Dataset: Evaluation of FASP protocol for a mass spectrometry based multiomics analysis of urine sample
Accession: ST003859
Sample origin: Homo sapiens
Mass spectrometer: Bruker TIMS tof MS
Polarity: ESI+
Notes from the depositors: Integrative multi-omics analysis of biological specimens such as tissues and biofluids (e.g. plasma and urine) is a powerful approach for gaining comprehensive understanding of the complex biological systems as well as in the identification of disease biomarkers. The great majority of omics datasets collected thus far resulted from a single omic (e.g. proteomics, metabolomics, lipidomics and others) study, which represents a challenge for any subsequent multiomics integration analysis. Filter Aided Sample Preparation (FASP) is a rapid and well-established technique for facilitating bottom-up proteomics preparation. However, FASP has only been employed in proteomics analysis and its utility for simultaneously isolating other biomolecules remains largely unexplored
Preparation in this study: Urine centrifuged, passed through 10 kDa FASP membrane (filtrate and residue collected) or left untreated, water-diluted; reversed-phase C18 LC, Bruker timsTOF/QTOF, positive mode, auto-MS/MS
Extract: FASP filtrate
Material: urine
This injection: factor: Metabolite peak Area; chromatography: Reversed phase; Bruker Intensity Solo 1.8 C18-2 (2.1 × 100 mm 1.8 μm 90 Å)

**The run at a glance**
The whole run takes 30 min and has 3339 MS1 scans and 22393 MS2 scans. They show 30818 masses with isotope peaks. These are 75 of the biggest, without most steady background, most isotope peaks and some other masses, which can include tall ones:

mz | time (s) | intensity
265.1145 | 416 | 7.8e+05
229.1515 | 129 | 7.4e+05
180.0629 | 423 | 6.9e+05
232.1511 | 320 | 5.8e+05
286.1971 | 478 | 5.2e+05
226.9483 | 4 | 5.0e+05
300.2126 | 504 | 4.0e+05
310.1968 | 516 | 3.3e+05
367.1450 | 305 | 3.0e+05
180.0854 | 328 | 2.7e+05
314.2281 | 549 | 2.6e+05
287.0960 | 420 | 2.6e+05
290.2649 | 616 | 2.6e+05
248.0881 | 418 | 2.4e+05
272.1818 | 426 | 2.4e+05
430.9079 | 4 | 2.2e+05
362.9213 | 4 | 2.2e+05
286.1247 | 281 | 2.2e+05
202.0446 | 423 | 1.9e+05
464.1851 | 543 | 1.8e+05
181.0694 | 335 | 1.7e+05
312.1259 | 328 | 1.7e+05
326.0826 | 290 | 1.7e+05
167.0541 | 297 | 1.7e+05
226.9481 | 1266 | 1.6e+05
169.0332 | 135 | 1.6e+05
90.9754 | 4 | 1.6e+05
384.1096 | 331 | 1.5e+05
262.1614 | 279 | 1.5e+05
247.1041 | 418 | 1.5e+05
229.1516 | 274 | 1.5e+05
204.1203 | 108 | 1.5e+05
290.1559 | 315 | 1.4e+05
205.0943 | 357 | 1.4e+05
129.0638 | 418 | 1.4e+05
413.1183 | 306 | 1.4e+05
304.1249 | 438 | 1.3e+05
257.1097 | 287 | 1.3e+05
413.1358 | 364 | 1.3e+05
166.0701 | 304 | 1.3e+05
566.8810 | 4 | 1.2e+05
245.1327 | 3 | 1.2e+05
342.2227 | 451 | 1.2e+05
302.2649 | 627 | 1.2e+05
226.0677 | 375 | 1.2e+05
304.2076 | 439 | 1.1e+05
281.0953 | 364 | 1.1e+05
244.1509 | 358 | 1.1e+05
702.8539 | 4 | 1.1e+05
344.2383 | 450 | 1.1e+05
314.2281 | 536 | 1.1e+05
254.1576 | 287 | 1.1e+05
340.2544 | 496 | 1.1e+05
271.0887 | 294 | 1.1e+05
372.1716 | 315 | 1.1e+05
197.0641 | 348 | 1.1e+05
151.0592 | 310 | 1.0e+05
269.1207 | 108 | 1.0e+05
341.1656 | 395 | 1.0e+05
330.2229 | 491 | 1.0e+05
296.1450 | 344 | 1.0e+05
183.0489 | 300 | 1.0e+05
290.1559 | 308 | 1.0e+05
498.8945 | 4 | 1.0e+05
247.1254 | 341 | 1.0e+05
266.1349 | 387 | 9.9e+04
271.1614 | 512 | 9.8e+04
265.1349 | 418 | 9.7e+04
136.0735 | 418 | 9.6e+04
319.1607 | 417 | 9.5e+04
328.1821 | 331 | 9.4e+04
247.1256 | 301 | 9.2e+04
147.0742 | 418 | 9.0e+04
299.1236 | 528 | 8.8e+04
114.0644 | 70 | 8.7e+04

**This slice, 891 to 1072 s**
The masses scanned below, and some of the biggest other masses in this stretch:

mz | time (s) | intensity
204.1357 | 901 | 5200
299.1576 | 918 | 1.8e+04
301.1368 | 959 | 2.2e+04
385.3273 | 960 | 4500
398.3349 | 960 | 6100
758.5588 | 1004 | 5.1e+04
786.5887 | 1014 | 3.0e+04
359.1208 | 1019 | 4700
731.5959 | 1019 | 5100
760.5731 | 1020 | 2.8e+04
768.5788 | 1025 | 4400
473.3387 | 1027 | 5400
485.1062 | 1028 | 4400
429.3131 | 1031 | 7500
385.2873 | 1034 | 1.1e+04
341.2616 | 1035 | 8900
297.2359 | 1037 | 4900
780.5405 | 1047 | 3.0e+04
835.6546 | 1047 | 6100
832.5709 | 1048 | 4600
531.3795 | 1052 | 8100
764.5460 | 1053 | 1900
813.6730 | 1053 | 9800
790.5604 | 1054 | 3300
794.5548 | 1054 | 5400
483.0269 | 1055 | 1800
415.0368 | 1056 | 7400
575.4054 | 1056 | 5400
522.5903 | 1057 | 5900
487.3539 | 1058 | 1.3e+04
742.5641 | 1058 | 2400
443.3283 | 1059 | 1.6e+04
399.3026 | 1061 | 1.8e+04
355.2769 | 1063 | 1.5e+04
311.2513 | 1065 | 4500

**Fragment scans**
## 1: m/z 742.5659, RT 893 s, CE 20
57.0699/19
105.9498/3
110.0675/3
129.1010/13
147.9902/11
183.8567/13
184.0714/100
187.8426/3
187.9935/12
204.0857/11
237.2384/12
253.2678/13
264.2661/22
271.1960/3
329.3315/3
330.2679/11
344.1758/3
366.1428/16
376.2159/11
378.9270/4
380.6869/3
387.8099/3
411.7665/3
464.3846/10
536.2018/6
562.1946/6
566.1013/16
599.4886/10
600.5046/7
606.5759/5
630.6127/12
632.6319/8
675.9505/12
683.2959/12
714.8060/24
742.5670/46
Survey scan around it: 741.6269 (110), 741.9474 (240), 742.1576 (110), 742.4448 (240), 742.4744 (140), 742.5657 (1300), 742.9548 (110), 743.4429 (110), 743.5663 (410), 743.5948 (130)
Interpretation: [M+H]+ of PC O-34:3, C42H80NO7P (rule-based lipid annotation).
Peaks:
- 57.0699: C4H9+
- 184.0714: C5H15NO4P+
- 187.9935: C2H7NO7P+
- 264.2661: C18H34N+
- 464.3846: C25H55NO4P+
- 600.5046: C35H71NO4P+
- 742.5670: C42H81NO7P+ (precursor)

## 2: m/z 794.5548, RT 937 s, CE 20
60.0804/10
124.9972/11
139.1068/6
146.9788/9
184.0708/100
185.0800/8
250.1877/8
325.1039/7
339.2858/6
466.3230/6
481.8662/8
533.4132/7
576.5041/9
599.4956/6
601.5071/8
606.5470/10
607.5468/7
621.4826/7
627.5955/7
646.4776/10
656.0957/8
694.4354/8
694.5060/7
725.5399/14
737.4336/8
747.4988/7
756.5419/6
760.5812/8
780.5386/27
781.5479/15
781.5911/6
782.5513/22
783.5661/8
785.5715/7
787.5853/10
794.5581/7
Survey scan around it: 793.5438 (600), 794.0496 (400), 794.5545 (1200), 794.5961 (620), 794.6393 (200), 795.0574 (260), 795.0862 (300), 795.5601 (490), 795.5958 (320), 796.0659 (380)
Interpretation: Best ion formula, uncertain: C43H82NNaO8P+. This ion alone may not settle the call. Confidence 0.59. The spectrum may be mixed.
Peaks:
- 60.0804: C3H10N+
- 139.1068: C7H16NaO+
- 185.0800: C9H13O4+
- 466.3230: C23H49NO6P+
- 694.4354: C36H66NNaO8P+
- 780.5386: C42H80NNaO8P+ (CH2 lost)
- 794.5581: C43H82NNaO8P+ (precursor)

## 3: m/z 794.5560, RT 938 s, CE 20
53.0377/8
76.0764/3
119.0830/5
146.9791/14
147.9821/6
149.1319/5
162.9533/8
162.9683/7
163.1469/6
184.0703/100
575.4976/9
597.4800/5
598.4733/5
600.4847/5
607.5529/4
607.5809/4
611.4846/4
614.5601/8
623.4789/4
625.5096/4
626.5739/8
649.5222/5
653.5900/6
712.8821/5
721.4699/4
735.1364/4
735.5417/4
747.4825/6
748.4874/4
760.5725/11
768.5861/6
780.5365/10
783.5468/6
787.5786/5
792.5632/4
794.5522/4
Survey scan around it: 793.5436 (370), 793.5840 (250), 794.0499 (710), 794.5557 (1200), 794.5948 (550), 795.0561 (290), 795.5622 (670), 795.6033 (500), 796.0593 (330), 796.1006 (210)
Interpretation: Best ion formula, uncertain: C43H82NNaO8P+. This ion alone may not settle the call. Confidence 0.68. The spectrum may be mixed.
Peaks:
- 149.1319: C11H17+
- 163.1469: C12H19+
- 721.4699: C39H71NaO8P+ (C4H11N lost)

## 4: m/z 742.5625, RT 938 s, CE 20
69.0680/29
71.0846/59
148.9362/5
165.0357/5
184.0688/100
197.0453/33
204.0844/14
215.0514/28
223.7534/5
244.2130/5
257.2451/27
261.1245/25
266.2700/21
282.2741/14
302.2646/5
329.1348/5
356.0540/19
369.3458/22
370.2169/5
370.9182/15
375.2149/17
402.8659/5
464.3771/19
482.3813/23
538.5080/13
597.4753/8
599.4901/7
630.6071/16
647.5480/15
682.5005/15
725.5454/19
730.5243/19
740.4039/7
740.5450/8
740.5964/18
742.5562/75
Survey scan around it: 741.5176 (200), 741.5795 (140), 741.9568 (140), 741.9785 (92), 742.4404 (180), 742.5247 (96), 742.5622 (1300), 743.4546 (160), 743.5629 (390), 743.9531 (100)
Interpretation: By mass alone: 71.0846 C5H11+, 69.0680 C5H9+.

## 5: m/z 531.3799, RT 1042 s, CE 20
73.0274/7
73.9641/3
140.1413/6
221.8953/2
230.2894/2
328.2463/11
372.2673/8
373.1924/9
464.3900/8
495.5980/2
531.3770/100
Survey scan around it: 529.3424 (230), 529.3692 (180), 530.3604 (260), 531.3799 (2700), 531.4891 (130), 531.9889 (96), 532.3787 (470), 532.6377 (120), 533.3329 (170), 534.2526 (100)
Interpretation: By mass alone: 140.1413 C9H18N+, 73.0274 C3H5O2+. Tentative formulas, best first: C28H55N2O5S+ 0.09.

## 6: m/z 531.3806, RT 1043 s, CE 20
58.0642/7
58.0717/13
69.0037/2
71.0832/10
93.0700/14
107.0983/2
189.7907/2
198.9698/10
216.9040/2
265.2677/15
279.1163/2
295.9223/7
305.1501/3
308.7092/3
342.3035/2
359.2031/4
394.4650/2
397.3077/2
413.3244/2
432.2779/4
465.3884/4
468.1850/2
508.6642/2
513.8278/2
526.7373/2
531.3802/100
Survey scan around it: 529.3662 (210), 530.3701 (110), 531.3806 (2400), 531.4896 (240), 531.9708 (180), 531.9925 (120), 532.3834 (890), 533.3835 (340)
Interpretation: By mass alone: 93.0700 C7H9+, 58.0642 C3H8N+.

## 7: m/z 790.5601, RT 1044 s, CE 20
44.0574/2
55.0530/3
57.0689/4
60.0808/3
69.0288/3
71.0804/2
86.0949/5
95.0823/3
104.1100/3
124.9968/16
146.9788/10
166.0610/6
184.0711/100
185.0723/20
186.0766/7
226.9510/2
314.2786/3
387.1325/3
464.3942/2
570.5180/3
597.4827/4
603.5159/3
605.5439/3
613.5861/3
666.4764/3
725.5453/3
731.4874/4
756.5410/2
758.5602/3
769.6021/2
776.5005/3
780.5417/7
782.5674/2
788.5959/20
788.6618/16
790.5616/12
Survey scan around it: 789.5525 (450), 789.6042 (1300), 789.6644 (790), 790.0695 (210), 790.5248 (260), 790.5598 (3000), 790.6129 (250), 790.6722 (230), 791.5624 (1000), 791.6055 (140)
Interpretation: Best ion formula, uncertain: C42H81NO10P+. A better scan would help confirm this. Confidence 0.79.
Peaks:
- 86.0949: C5H12N+
- 166.0610: C5H13NO3P+
- 184.0711: C5H15NO4P+
- 790.5616: C42H81NO10P+ (precursor)

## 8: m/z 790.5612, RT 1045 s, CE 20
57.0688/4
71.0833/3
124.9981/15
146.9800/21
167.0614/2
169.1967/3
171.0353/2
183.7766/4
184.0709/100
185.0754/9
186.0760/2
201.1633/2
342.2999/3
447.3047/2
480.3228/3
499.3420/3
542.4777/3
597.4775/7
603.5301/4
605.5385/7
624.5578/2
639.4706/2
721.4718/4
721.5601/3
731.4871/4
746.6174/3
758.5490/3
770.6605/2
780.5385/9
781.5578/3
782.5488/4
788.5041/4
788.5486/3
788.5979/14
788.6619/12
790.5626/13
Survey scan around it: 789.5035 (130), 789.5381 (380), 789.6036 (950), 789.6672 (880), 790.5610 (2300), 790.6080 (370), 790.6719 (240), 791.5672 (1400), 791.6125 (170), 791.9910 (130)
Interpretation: Best ion formula, uncertain: C42H81NO10P+. A better scan would help confirm this. Confidence 0.77.
Peaks:
- 57.0688: C4H9+
- 124.9981: C2H6O4P+
- 184.0709: C5H15NO4P+
- 790.5626: C42H81NO10P+ (precursor)

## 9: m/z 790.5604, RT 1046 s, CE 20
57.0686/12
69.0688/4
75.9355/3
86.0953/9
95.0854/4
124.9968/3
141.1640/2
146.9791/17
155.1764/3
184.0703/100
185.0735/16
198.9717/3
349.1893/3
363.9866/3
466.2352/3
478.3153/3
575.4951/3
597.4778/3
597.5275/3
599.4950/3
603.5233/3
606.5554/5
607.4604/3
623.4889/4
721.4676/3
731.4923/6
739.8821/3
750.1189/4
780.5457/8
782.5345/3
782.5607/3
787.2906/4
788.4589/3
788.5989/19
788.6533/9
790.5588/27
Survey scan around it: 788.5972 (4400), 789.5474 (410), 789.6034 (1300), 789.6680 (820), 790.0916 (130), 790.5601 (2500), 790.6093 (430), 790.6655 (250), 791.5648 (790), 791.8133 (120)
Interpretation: Best ion formula, uncertain: C42H81NO10P+. A better scan would help confirm this. Confidence 0.80.
Peaks:
- 57.0686: C4H9+
- 86.0953: C5H12N+
- 95.0854: C7H11+
- 184.0703: C5H15NO4P+
- 606.5554: C35H77NO4P+
- 790.5588: C42H81NO10P+ (precursor)

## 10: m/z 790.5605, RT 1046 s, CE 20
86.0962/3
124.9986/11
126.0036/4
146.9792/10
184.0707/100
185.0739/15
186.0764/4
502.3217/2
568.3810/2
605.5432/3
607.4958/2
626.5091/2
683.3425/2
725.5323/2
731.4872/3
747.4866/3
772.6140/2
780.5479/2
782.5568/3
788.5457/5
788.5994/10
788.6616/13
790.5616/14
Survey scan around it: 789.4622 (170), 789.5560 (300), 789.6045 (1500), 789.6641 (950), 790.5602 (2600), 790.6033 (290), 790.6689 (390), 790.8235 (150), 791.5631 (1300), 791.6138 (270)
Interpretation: C42H81NO10P+; most likely C42H80NO10P as [M+H]+. No structure assigned. Confidence 0.87. Likely class: Glycerophospholipids.
Peaks:
- 124.9986: C2H6O4P+
- 184.0707: C5H15NO4P+
- 790.5616: C42H81NO10P+ (precursor)

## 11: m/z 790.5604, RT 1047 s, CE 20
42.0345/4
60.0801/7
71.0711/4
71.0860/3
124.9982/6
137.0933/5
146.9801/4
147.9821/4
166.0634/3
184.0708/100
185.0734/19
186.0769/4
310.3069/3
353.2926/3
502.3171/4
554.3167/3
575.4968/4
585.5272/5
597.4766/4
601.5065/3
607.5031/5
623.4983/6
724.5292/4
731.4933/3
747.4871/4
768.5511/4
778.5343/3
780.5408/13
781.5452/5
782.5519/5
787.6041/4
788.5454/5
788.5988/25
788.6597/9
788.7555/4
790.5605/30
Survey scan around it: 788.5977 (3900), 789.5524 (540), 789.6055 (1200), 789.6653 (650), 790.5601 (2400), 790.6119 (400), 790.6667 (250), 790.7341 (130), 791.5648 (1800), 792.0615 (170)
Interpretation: Best ion formula, uncertain: C42H81NO10P+. A better scan would help confirm this. Confidence 0.80.
Peaks:
- 60.0801: C3H10N+
- 124.9982: C2H6O4P+
- 184.0708: C5H15NO4P+
- 790.5605: C42H81NO10P+ (precursor)

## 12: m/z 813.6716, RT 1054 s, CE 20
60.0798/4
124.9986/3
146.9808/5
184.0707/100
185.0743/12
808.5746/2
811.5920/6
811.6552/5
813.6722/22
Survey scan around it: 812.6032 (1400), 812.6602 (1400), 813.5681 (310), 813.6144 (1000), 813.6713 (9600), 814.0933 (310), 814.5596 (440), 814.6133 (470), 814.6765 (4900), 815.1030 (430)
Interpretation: Lipid SM 42:2;O2 (C47H93N2O6P, [M+H]+); chains and positions are not fixed. Confidence 0.90.
Peaks:
- 184.0707: C5H15NO4P+
- 813.6722: C47H94N2O6P+ (precursor)

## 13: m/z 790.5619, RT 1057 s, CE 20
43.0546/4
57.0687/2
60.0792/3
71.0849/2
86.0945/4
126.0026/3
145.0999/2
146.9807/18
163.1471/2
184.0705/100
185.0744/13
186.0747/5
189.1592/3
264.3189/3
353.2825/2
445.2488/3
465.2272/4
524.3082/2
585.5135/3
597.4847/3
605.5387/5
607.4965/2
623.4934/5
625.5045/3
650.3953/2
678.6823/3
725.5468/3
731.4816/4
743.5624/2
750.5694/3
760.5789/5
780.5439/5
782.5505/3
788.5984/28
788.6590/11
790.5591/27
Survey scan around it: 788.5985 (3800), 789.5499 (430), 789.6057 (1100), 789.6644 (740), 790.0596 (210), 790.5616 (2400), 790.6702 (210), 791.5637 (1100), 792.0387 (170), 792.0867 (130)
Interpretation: C42H81NO10P+; most likely C42H80NO10P as [M+H]+. No structure assigned. Confidence 0.79. Likely class: Glycerophospholipids. A better scan would help confirm this.
Peaks:
- 86.0945: C5H12N+
- 184.0705: C5H15NO4P+
- 790.5591: C42H81NO10P+ (precursor)

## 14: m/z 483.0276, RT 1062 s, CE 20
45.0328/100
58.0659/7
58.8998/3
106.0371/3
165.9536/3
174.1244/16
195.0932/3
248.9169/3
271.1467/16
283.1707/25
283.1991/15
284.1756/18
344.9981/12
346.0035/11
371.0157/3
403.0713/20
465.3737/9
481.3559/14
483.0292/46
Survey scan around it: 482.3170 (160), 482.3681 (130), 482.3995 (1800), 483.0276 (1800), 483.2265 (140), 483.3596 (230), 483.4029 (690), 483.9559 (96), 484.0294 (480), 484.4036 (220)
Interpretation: By mass alone: 58.0659 C3H8N+, 45.0328 C2H5O+. The spectrum may be mixed.

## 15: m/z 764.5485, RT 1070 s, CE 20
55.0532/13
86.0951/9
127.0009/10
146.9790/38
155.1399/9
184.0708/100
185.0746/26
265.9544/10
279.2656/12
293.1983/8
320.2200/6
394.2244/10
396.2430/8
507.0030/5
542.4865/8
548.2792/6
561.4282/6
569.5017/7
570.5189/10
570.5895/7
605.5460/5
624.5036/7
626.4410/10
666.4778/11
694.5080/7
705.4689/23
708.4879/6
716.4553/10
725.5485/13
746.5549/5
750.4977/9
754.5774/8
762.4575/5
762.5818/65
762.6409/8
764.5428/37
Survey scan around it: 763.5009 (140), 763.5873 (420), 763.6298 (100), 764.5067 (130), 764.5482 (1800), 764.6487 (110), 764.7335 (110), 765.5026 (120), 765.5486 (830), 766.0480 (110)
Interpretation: This mass peaks at the same time as that of scan 1, and together they fit one molecule, C42H80NO7P, as [M+H]+ there and [M+Na]+ here. The ion is then C42H80NNaO7P+.

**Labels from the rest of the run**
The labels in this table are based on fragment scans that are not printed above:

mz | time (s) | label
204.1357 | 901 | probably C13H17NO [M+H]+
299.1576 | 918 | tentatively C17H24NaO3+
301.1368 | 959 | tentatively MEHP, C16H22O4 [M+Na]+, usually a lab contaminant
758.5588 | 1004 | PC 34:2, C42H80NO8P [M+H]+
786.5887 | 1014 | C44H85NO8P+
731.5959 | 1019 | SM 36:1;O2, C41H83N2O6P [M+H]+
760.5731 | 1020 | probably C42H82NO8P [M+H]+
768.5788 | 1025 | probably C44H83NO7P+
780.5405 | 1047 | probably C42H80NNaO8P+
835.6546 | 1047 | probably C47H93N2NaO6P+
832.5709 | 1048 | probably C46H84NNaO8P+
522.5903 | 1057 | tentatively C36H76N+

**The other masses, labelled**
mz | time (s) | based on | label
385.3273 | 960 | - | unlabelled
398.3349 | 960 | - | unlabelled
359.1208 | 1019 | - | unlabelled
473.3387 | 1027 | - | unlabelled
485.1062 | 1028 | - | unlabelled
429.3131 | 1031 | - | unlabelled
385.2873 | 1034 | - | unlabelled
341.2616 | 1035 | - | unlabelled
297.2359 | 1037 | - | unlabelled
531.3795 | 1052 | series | probably a PEG-type polymer or detergent, in a series with steps of C2H4O
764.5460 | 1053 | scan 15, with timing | probably [M+Na]+ of the molecule that gives 742.5641 (PC O-34:3)
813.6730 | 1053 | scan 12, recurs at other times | SM 42:2;O2, C47H93N2O6P [M+H]+ (perhaps background, or a peak's tail)
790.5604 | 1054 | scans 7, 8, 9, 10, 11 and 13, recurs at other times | probably C42H80NO10P [M+H]+ (perhaps background, or a peak's tail)
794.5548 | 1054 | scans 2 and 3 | tentatively C43H82NNaO8P+ (the spectrum may be mixed)
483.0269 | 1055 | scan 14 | unlabelled
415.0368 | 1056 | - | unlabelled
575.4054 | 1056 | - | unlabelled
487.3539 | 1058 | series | probably a PEG-type polymer or detergent, in a series with steps of C2H4O
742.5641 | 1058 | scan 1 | PC O-34:3, C42H80NO7P [M+H]+
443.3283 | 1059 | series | probably a PEG-type polymer or detergent, in a series with steps of C2H4O
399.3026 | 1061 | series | probably a PEG-type polymer or detergent, in a series with steps of C2H4O
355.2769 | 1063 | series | probably a PEG-type polymer or detergent, in a series with steps of C2H4O
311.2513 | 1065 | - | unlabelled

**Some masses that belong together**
- At 1058 s, 2 masses probably come from one molecule, PC O-34:3 (C42H80NO7P): 742.5641 [M+H]+ and 764.5460 [M+Na]+.